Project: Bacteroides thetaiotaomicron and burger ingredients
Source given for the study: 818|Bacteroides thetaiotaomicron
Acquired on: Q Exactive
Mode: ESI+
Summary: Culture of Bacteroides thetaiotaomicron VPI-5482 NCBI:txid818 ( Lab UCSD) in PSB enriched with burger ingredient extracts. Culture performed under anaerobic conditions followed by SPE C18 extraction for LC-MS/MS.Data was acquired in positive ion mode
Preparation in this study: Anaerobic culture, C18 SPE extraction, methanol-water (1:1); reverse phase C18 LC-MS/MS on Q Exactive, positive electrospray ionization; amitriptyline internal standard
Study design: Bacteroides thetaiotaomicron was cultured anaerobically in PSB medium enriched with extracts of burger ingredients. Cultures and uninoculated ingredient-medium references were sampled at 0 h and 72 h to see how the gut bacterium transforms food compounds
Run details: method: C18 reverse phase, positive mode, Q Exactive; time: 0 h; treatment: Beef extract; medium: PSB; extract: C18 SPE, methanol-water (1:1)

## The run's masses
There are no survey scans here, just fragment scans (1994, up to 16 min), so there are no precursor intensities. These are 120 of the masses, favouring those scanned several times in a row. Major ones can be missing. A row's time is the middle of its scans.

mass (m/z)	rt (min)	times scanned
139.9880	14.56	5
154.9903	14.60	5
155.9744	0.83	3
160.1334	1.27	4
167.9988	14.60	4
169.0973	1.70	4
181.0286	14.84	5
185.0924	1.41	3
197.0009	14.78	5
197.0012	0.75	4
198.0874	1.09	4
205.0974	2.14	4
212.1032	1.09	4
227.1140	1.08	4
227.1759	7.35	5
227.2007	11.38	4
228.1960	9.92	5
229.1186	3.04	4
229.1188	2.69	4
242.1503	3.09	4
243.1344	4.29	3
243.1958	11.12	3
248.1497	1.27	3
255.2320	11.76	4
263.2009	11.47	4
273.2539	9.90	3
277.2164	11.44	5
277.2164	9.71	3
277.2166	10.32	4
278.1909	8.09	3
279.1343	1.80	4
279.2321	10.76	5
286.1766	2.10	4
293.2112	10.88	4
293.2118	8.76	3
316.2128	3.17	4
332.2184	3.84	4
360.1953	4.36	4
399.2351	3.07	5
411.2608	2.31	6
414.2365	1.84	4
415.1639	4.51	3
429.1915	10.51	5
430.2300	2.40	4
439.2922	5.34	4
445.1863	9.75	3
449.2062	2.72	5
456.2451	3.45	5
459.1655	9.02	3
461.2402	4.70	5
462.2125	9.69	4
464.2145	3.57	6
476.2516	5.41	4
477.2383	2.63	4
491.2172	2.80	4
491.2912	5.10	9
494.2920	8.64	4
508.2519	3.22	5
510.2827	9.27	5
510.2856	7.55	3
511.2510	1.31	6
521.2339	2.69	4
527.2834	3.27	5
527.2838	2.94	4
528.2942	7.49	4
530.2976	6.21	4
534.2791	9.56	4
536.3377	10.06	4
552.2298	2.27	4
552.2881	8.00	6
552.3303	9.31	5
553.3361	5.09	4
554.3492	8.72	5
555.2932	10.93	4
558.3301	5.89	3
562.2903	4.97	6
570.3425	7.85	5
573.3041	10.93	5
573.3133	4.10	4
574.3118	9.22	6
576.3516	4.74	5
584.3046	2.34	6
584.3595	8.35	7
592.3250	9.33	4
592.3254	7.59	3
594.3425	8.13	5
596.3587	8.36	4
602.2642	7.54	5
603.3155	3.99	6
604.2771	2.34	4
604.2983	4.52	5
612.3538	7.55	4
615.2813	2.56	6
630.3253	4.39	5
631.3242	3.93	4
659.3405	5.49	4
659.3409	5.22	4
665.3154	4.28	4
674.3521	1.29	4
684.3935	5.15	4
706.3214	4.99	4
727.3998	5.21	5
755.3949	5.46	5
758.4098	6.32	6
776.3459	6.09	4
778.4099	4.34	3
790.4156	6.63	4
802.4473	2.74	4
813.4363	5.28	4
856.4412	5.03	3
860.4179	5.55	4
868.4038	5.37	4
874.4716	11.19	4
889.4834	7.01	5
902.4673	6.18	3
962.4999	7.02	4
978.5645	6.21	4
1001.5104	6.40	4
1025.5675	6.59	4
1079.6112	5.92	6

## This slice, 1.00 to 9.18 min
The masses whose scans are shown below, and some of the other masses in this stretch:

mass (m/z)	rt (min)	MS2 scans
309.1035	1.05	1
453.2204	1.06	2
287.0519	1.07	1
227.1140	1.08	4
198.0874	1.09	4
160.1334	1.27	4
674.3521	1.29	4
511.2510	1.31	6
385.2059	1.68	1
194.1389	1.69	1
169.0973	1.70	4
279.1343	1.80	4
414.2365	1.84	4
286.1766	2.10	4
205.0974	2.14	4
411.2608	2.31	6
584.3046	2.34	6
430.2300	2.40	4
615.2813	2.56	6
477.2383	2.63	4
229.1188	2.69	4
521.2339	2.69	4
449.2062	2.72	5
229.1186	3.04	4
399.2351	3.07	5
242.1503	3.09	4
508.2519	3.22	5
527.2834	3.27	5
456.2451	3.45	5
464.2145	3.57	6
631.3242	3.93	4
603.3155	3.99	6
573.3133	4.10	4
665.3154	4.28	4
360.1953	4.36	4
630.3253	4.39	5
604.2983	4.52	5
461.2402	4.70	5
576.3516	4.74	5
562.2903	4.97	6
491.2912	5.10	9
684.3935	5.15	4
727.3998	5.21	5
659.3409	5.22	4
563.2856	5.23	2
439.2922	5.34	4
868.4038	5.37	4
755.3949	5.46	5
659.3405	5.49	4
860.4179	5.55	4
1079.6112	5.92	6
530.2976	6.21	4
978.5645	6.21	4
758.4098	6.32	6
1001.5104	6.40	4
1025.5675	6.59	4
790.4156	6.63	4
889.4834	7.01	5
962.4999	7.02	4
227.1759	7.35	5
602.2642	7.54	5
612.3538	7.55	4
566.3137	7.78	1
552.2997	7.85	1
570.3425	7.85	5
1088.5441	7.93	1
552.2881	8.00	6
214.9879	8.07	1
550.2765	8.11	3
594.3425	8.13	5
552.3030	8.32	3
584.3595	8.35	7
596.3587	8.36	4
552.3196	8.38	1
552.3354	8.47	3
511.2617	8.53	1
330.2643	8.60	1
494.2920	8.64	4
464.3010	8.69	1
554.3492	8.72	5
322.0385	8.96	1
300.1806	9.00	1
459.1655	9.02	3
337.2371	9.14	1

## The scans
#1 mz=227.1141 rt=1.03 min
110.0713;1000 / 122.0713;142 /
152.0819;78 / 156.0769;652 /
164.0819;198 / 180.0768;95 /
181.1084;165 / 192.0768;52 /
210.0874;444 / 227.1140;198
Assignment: Level 2: Carnosine | C9H14N4O3 | [M+H]+ | NCCC(=O)NC(Cc1c[nH]cn1)C(=O)O. (Organic acids and derivatives / Peptidomimetics).
Assigned peaks: 110.0713 C5H8N3+ histidine immonium; 122.0713 C6H8N3+; 152.0819 C7H10N3O+; 156.0769 C6H10N3O2+ from *NC(Cc1c[nH]cn1)C(=O)O; 164.0819 C8H10N3O+; 180.0768 C8H10N3O2+; 181.1084 C8H13N4O+; 192.0768 C9H10N3O2+; 210.0874 C9H12N3O3+; 227.1140 precursor

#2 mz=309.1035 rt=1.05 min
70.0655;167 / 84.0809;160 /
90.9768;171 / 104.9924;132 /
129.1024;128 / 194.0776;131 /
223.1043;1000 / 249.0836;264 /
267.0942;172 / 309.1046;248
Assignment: Tentative composition C15H15F2N2O3+. Estimated probability 0.72.
Assigned peaks: 70.0655 C4H8N+; 84.0809 C5H10N+; 194.0776 C11H10F2N+; 223.1043 C12H13F2N2+; 249.0836 C13H11F2N2O+; 267.0942 C13H13F2N2O2+; 309.1046 precursor

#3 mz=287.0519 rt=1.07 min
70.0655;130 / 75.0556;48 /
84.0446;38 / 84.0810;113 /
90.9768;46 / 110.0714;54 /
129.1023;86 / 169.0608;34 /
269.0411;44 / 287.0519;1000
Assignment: Tentative composition C9H13KN4NaO3+. This ion alone may not settle the call. Estimated probability 0.76.
Assigned peaks: 70.0655 C4H8N+; 75.0556 C2H7N2O+; 84.0446 C4H6NO+; 84.0810 C5H10N+; 110.0714 C5H8N3+; 129.1023 C6H13N2O+; 269.0411 C9H11KN4NaO2+; 287.0519 precursor

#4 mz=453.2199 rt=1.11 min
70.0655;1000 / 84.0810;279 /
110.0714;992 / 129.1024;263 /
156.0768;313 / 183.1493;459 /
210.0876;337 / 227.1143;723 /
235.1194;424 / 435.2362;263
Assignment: Appears at about the same time as scan 1, and the two masses fit one molecule, C9H14N4O3, as [M+H]+ there and [2M+H]+ here. From this scan alone: The ion at 227.1143 would be the monomer if this is a proton-bound dimer. Formula candidates: C17H33N4O10+ 0.09. Low-mass fragments fit 156.0768 C6H10N3O2+, 129.1024 C6H13N2O+, 110.0714 C5H8N3+, 84.0810 C5H10N+, 70.0655 C4H8N+. Commonly read as 110.0714 (histidine immonium), 84.0810 (lysine or pipecolate immonium), 70.0655 (proline immonium), though other structures fit.

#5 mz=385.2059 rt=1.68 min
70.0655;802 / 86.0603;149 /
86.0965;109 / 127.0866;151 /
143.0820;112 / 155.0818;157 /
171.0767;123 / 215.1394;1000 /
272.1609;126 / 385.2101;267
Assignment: Low-mass fragments fit 171.0767 C7H11N2O3+, 155.0818 C7H11N2O2+, 143.0820 C6H11N2O2+, 127.0866 C6H11N2O+, 86.0965 C5H12N+, 86.0603 C4H8NO+, 70.0655 C4H8N+. Commonly read as 70.0655 (proline immonium), though other structures fit.

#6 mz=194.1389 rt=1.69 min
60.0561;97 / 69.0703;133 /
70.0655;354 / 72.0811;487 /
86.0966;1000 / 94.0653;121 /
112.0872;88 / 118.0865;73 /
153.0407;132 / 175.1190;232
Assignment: Formula candidates: C8H20NO4+ 0.72. Low-mass fragments fit 118.0865 C5H12NO2+, 86.0966 C5H12N+, 72.0811 C4H10N+. Commonly read as 86.0966 (leucine or isoleucine immonium), though other structures fit.

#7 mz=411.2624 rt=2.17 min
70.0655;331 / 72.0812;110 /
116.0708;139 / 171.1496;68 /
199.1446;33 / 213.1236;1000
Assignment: [M+H]+ of C20H34N4O5; probably CC(C)C(N)C(=O)NC(C(=O)N1CCCC1C(=O)N1CCCC1C(=O)O)C(C)C or a near isomer. Estimated probability 0.76. Likely class: Polypeptides.
Assigned peaks: 70.0655 C4H8N+; 72.0812 C4H10N+; 116.0708 C5H10NO2+; 171.1496 C9H19N2O+; 213.1236 C10H17N2O3+

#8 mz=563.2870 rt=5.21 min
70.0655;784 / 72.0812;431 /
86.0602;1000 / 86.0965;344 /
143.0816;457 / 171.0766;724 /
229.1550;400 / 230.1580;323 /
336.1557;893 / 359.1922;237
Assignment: Formula candidates: C31H39N4O6+ 0.10. Low-mass fragments fit 171.0766 C7H11N2O3+, 143.0816 C6H11N2O2+, 86.0965 C5H12N+, 86.0602 C4H8NO+, 72.0812 C4H10N+, 70.0655 C4H8N+. Commonly read as 86.0965 (leucine or isoleucine immonium), 70.0655 (proline immonium), though other structures fit.

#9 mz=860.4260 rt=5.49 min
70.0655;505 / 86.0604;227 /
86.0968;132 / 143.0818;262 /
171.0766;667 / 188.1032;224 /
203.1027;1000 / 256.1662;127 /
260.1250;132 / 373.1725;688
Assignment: Low-mass fragments fit 171.0766 C7H11N2O3+, 143.0818 C6H11N2O2+, 86.0968 C5H12N+, 86.0604 C4H8NO+, 70.0655 C4H8N+. Commonly read as 70.0655 (proline immonium), though other structures fit.

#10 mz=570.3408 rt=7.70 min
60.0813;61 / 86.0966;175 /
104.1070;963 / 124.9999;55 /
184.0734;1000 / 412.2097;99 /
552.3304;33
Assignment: A weak lead: LPC 18:1;O3, C26H52NO10P, [M+H]+. Estimated probability 0.95.
Assigned peaks: 60.0813 C3H10N+; 86.0966 C5H12N+; 104.1070 C5H14NO+; 124.9999 C2H6O4P+; 184.0734 C5H15NO4P+; 412.2097 C17H35NO8P+

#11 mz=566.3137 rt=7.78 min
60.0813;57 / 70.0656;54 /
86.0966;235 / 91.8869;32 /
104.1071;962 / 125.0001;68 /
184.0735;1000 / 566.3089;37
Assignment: Formula candidates: C28H49NNaO7S+ 0.09. Low-mass fragments fit 104.1071 C5H14NO+, 86.0966 C5H12N+, 70.0656 C4H8N+, 60.0813 C3H10N+. Commonly read as 104.1071 (choline), though other structures fit.

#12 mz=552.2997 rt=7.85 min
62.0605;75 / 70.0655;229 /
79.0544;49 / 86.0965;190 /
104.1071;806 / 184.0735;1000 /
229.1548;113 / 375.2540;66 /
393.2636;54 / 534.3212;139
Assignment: Low-mass fragments fit 104.1071 C5H14NO+, 86.0965 C5H12N+, 70.0655 C4H8N+, 62.0605 C2H8NO+. Commonly read as 104.1071 (choline), 70.0655 (proline immonium), though other structures fit.

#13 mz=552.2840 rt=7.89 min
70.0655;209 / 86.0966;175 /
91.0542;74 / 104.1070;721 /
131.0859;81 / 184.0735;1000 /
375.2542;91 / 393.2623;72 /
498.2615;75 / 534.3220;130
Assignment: Low-mass fragments fit 131.0859 C10H11+, 104.1070 C5H14NO+, 91.0542 C7H7+, 86.0966 C5H12N+, 70.0655 C4H8N+. Commonly read as 104.1070 (choline), 70.0655 (proline immonium), though other structures fit.

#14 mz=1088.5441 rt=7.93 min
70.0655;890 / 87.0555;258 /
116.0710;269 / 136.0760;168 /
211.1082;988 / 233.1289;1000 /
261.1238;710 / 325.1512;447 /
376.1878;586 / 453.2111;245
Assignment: Tentative composition C53H74N11O14+. Estimated probability 0.58.
Assigned peaks: 70.0655 C4H8N+; 87.0555 C3H7N2O+; 116.0710 C5H10NO2+; 136.0760 C8H10NO+; 211.1082 C10H15N2O3+; 233.1289 C13H17N2O2+; 261.1238 C14H17N2O3+

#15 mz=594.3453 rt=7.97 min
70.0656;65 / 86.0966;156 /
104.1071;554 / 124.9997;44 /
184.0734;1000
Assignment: Low-mass fragments fit 104.1071 C5H14NO+, 86.0966 C5H12N+, 70.0656 C4H8N+. Commonly read as 104.1071 (choline), though other structures fit.

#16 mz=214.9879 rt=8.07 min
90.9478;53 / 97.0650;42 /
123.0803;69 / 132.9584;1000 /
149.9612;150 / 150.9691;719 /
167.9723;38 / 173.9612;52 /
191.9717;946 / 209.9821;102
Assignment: Likely inorganic or metal-containing ion. Estimated probability 0.80.

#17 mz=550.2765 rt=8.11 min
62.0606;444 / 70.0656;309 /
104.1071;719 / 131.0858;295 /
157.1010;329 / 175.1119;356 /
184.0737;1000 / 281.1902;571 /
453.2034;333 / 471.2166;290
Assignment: Formula candidates: C25H45NO10P+ 0.70; C30H41NNaO7+ 0.12. The first would be C25H44NO10P as [M+H]+. Assuming C25H45NO10P+: assigned product ions: 453.2034 C23H34O7P+, 281.1902 C20H25O+, 184.0737 C5H15NO4P+, 175.1119 C12H15O+, 157.1010 C12H13+, 131.0858 C10H11+, 104.1071 C5H14NO+, 70.0656 C4H8N+, 62.0606 C2H8NO+.

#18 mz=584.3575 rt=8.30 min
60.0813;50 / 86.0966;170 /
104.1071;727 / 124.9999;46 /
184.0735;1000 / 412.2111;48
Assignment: Low-mass fragments fit 104.1071 C5H14NO+, 86.0966 C5H12N+. Commonly read as 104.1071 (choline), though other structures fit.

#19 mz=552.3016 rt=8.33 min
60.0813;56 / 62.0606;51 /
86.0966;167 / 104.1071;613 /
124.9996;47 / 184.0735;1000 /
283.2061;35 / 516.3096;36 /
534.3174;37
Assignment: Low-mass fragments fit 104.1071 C5H14NO+, 86.0966 C5H12N+, 62.0606 C2H8NO+, 60.0813 C3H10N+. Commonly read as 104.1071 (choline), though other structures fit.

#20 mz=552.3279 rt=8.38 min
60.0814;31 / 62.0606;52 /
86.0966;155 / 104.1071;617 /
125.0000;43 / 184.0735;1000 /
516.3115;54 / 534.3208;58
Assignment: A weak lead: LPC 18:2;O2, C26H50NO9P, [M+H]+. Estimated probability 0.89.
Assigned peaks: 62.0606 C2H8NO+; 86.0966 C5H12N+; 104.1071 C5H14NO+; 125.0000 C2H6O4P+; 184.0735 C5H15NO4P+; 534.3208 C26H49NO8P+

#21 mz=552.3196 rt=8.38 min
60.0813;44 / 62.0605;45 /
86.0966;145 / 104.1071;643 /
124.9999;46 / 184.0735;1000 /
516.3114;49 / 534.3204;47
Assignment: Low-mass fragments fit 104.1071 C5H14NO+, 86.0966 C5H12N+. Commonly read as 104.1071 (choline), though other structures fit.

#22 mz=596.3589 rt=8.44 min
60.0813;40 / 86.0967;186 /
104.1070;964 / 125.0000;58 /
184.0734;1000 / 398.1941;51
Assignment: Likely the lipid PC 20:1;O2 (C28H54NO10P, [M+H]+). Estimated probability 0.80.
Assigned peaks: 60.0813 C3H10N+; 86.0967 C5H12N+; 104.1070 C5H14NO+; 125.0000 C2H6O4P+; 184.0734 C5H15NO4P+; 398.1941 C16H33NO8P+

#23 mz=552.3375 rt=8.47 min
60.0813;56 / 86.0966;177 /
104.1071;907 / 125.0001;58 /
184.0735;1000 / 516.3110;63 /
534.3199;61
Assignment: Low-mass fragments fit 104.1071 C5H14NO+, 86.0966 C5H12N+, 60.0813 C3H10N+. Commonly read as 104.1071 (choline), though other structures fit.

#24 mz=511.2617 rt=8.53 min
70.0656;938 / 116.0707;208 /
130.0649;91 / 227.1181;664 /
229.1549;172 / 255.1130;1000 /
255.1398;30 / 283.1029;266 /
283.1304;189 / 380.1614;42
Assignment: Low-mass fragments fit 130.0649 C9H8N+, 116.0707 C5H10NO2+, 70.0656 C4H8N+. Commonly read as 70.0656 (proline immonium), though other structures fit.

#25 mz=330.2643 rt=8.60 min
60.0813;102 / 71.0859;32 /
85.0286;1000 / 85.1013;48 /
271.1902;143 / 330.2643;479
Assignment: Level 3: CAR 11:0 | C18H35NO4 | [M+H]+.
Assigned peaks: 60.0813 C3H10N+; 85.0286 C4H5O2+; 85.1013 C6H13+; 271.1902 C15H27O4+; 330.2643 precursor

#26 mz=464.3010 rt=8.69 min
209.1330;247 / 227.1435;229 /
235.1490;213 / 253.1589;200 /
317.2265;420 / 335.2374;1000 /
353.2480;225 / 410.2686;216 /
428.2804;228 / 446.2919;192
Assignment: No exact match. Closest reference: glycocholic acid, CC(CCC(O)=NCC(=O)O)C1CCC2C3C(O)CC4CC(O)CCC4(C)C3CC(O)C12C ([M+H]+ 466.3163), shifted by -2.0157 (-H2). 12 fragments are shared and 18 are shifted. So [M+H]+ of C26H41NO6. The link is tentative.
Assigned peaks: 209.1330 C16H17+; 227.1435 C16H19O+; 235.1490 C18H19+; 253.1589 C18H21O+; 317.2265 C24H29+; 335.2374 C24H31O+; 353.2480 C24H33O2+; 410.2686 C26H36NO3+; 428.2804 C26H38NO4+; 446.2919 C26H40NO5+

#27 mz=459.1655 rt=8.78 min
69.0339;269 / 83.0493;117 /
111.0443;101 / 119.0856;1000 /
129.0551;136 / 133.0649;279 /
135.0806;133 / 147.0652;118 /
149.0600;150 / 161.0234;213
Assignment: Tentative composition C24H27O9+. Estimated probability 0.59.
Assigned peaks: 69.0339 C4H5O+; 83.0493 C5H7O+; 111.0443 C6H7O2+; 119.0856 C9H11+; 129.0551 C6H9O3+; 133.0649 C9H9O+; 135.0806 C9H11O+; 147.0652 C6H11O4+; 149.0600 C9H9O2+; 161.0234 C9H5O3+

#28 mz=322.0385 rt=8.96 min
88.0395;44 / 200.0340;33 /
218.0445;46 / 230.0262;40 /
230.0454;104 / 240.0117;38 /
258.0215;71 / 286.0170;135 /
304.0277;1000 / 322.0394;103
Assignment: Ion C14H12NO6S+, likely [M+H]+ of C14H11NO6S; structure open. Estimated probability 0.86.
Assigned peaks: 88.0395 C3H6NO2+; 218.0445 C11H8NO4+; 230.0454 C12H8NO4+; 258.0215 C13H8NO3S+; 286.0170 C14H8NO4S+; 304.0277 C14H10NO5S+; 322.0394 precursor

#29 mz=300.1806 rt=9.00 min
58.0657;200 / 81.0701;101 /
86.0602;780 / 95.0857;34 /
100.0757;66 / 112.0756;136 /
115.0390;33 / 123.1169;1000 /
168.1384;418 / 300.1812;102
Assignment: Composition C15H26NO5+; not identified further. Estimated probability 1.00.
Assigned peaks: 58.0657 C3H8N+; 81.0701 C6H9+; 86.0602 C4H8NO+; 100.0757 C5H10NO+; 112.0756 C6H10NO+; 123.1169 C9H15+; 168.1384 C10H18NO+; 300.1812 precursor

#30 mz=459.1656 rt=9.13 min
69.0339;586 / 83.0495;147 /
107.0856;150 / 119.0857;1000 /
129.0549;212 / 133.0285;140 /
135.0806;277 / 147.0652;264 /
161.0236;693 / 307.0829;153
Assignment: Tentative composition C24H27O9+. Estimated probability 0.59.
Assigned peaks: 69.0339 C4H5O+; 83.0495 C5H7O+; 107.0856 C8H11+; 119.0857 C9H11+; 129.0549 C6H9O3+; 133.0285 C8H5O2+; 135.0806 C9H11O+; 147.0652 C6H11O4+; 161.0236 C9H5O3+

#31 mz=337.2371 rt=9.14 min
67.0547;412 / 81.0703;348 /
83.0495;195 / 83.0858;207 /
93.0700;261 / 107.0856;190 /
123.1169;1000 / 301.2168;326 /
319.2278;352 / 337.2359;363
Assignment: Composition C20H33O4+; not identified further. Estimated probability 1.00.
Assigned peaks: 67.0547 C5H7+; 81.0703 C6H9+; 83.0495 C5H7O+; 83.0858 C6H11+; 93.0700 C7H9+; 107.0856 C8H11+; 123.1169 C9H15+; 301.2168 C20H29O2+; 319.2278 C20H31O3+; 337.2359 precursor

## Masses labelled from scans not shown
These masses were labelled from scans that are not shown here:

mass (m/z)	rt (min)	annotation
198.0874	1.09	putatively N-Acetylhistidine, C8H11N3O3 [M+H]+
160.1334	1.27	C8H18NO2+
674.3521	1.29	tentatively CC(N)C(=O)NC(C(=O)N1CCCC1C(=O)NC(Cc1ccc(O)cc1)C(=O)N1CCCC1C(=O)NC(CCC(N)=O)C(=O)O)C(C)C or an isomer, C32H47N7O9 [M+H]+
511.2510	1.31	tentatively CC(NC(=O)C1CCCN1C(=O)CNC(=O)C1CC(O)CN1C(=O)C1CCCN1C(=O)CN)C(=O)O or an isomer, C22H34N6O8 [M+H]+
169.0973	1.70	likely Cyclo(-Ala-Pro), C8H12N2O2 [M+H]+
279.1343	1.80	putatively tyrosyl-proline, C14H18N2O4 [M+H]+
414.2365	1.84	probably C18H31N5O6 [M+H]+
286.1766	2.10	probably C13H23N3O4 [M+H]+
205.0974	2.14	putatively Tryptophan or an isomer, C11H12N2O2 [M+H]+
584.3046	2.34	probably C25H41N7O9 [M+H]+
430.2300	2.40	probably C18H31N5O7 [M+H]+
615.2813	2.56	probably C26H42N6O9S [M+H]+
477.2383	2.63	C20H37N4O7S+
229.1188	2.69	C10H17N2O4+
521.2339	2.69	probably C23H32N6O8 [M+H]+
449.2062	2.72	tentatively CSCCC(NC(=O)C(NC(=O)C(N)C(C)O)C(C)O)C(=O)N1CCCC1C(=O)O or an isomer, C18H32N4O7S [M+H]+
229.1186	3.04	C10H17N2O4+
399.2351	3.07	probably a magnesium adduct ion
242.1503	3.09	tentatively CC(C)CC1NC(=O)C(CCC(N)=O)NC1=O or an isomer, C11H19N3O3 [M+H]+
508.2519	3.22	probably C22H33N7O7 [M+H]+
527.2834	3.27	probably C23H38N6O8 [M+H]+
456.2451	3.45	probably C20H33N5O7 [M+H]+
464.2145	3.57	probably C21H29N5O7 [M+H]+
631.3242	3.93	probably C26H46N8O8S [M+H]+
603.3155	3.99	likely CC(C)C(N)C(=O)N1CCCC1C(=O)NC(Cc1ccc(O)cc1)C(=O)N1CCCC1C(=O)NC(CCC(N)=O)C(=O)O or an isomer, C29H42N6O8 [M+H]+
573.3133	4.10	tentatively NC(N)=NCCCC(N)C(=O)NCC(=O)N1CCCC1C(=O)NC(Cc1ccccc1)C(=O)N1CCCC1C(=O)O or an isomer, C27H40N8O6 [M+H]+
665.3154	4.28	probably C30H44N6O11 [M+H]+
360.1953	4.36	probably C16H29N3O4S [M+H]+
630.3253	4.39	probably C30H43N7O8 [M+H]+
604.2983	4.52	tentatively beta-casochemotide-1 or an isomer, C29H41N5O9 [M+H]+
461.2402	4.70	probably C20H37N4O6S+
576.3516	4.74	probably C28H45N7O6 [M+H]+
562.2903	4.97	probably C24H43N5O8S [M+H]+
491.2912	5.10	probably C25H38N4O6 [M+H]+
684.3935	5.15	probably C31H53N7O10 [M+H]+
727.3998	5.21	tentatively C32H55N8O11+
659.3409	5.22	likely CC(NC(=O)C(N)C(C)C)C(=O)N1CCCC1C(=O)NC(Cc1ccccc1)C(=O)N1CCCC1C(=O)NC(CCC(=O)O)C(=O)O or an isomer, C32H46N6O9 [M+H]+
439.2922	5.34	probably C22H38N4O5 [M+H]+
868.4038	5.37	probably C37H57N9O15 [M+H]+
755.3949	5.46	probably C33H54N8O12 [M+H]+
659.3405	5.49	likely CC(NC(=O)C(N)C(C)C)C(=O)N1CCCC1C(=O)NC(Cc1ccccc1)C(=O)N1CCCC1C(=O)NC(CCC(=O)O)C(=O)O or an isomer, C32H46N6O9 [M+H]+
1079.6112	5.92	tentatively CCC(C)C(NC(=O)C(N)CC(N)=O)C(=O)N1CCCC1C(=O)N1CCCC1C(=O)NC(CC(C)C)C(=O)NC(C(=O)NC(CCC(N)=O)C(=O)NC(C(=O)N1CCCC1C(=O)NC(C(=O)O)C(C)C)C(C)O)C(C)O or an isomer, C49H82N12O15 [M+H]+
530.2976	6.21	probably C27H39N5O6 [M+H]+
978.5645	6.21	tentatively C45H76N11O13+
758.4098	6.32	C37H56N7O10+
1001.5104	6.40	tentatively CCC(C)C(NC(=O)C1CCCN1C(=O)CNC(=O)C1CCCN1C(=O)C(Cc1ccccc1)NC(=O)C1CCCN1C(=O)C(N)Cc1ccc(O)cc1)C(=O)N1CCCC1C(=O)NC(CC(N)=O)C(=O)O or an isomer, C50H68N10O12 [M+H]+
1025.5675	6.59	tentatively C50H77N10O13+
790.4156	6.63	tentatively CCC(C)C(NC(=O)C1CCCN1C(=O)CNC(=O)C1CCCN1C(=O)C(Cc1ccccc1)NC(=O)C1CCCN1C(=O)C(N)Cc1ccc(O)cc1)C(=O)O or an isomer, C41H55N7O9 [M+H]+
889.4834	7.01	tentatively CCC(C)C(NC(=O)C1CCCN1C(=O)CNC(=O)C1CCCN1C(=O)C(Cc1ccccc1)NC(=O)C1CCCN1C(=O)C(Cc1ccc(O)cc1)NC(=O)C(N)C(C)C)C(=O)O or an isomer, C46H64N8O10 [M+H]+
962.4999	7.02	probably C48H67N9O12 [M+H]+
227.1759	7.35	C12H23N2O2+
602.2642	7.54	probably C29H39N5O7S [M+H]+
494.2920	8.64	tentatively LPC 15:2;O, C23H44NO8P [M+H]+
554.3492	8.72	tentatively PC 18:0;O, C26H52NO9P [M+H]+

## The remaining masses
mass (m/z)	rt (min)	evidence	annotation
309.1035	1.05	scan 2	tentatively C15H15F2N2O3+
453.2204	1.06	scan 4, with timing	probably [2M+H]+ of the molecule that gives 227.1140 (putatively Carnosine)
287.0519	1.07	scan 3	tentatively C9H13KN4NaO3+
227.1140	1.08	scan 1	putatively Carnosine, C9H14N4O3 [M+H]+
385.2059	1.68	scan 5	unknown
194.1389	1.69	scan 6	unknown
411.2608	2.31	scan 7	likely CC(C)C(N)C(=O)NC(C(=O)N1CCCC1C(=O)N1CCCC1C(=O)O)C(C)C or an isomer, C20H34N4O5 [M+H]+
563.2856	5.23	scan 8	unknown
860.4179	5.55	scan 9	unknown
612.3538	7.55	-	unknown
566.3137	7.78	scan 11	unknown
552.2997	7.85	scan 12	unknown
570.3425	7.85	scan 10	tentatively LPC 18:1;O3, C26H52NO10P [M+H]+
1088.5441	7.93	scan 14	tentatively C53H74N11O14+
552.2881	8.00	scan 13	unknown
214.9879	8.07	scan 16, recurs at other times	probably an inorganic or metal-containing ion (perhaps background, or a peak's tail)
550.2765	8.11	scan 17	unknown
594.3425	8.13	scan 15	unknown
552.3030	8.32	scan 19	unknown
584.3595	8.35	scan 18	unknown
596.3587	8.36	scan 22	likely PC 20:1;O2, C28H54NO10P [M+H]+
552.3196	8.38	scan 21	unknown
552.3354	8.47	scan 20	tentatively LPC 18:2;O2, C26H50NO9P [M+H]+
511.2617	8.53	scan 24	unknown
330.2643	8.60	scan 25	CAR 11:0, C18H35NO4 [M+H]+
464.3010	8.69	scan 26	probably C26H41NO6 [M+H]+
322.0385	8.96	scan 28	probably C14H11NO6S [M+H]+
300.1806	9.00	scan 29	C15H26NO5+
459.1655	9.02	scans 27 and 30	tentatively C24H27O9+
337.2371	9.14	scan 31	C20H33O4+

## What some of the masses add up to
- At 1.08 min, 2 masses probably come from one molecule, putatively Carnosine (C9H14N4O3): 227.1140 [M+H]+ and 453.2204 [2M+H]+.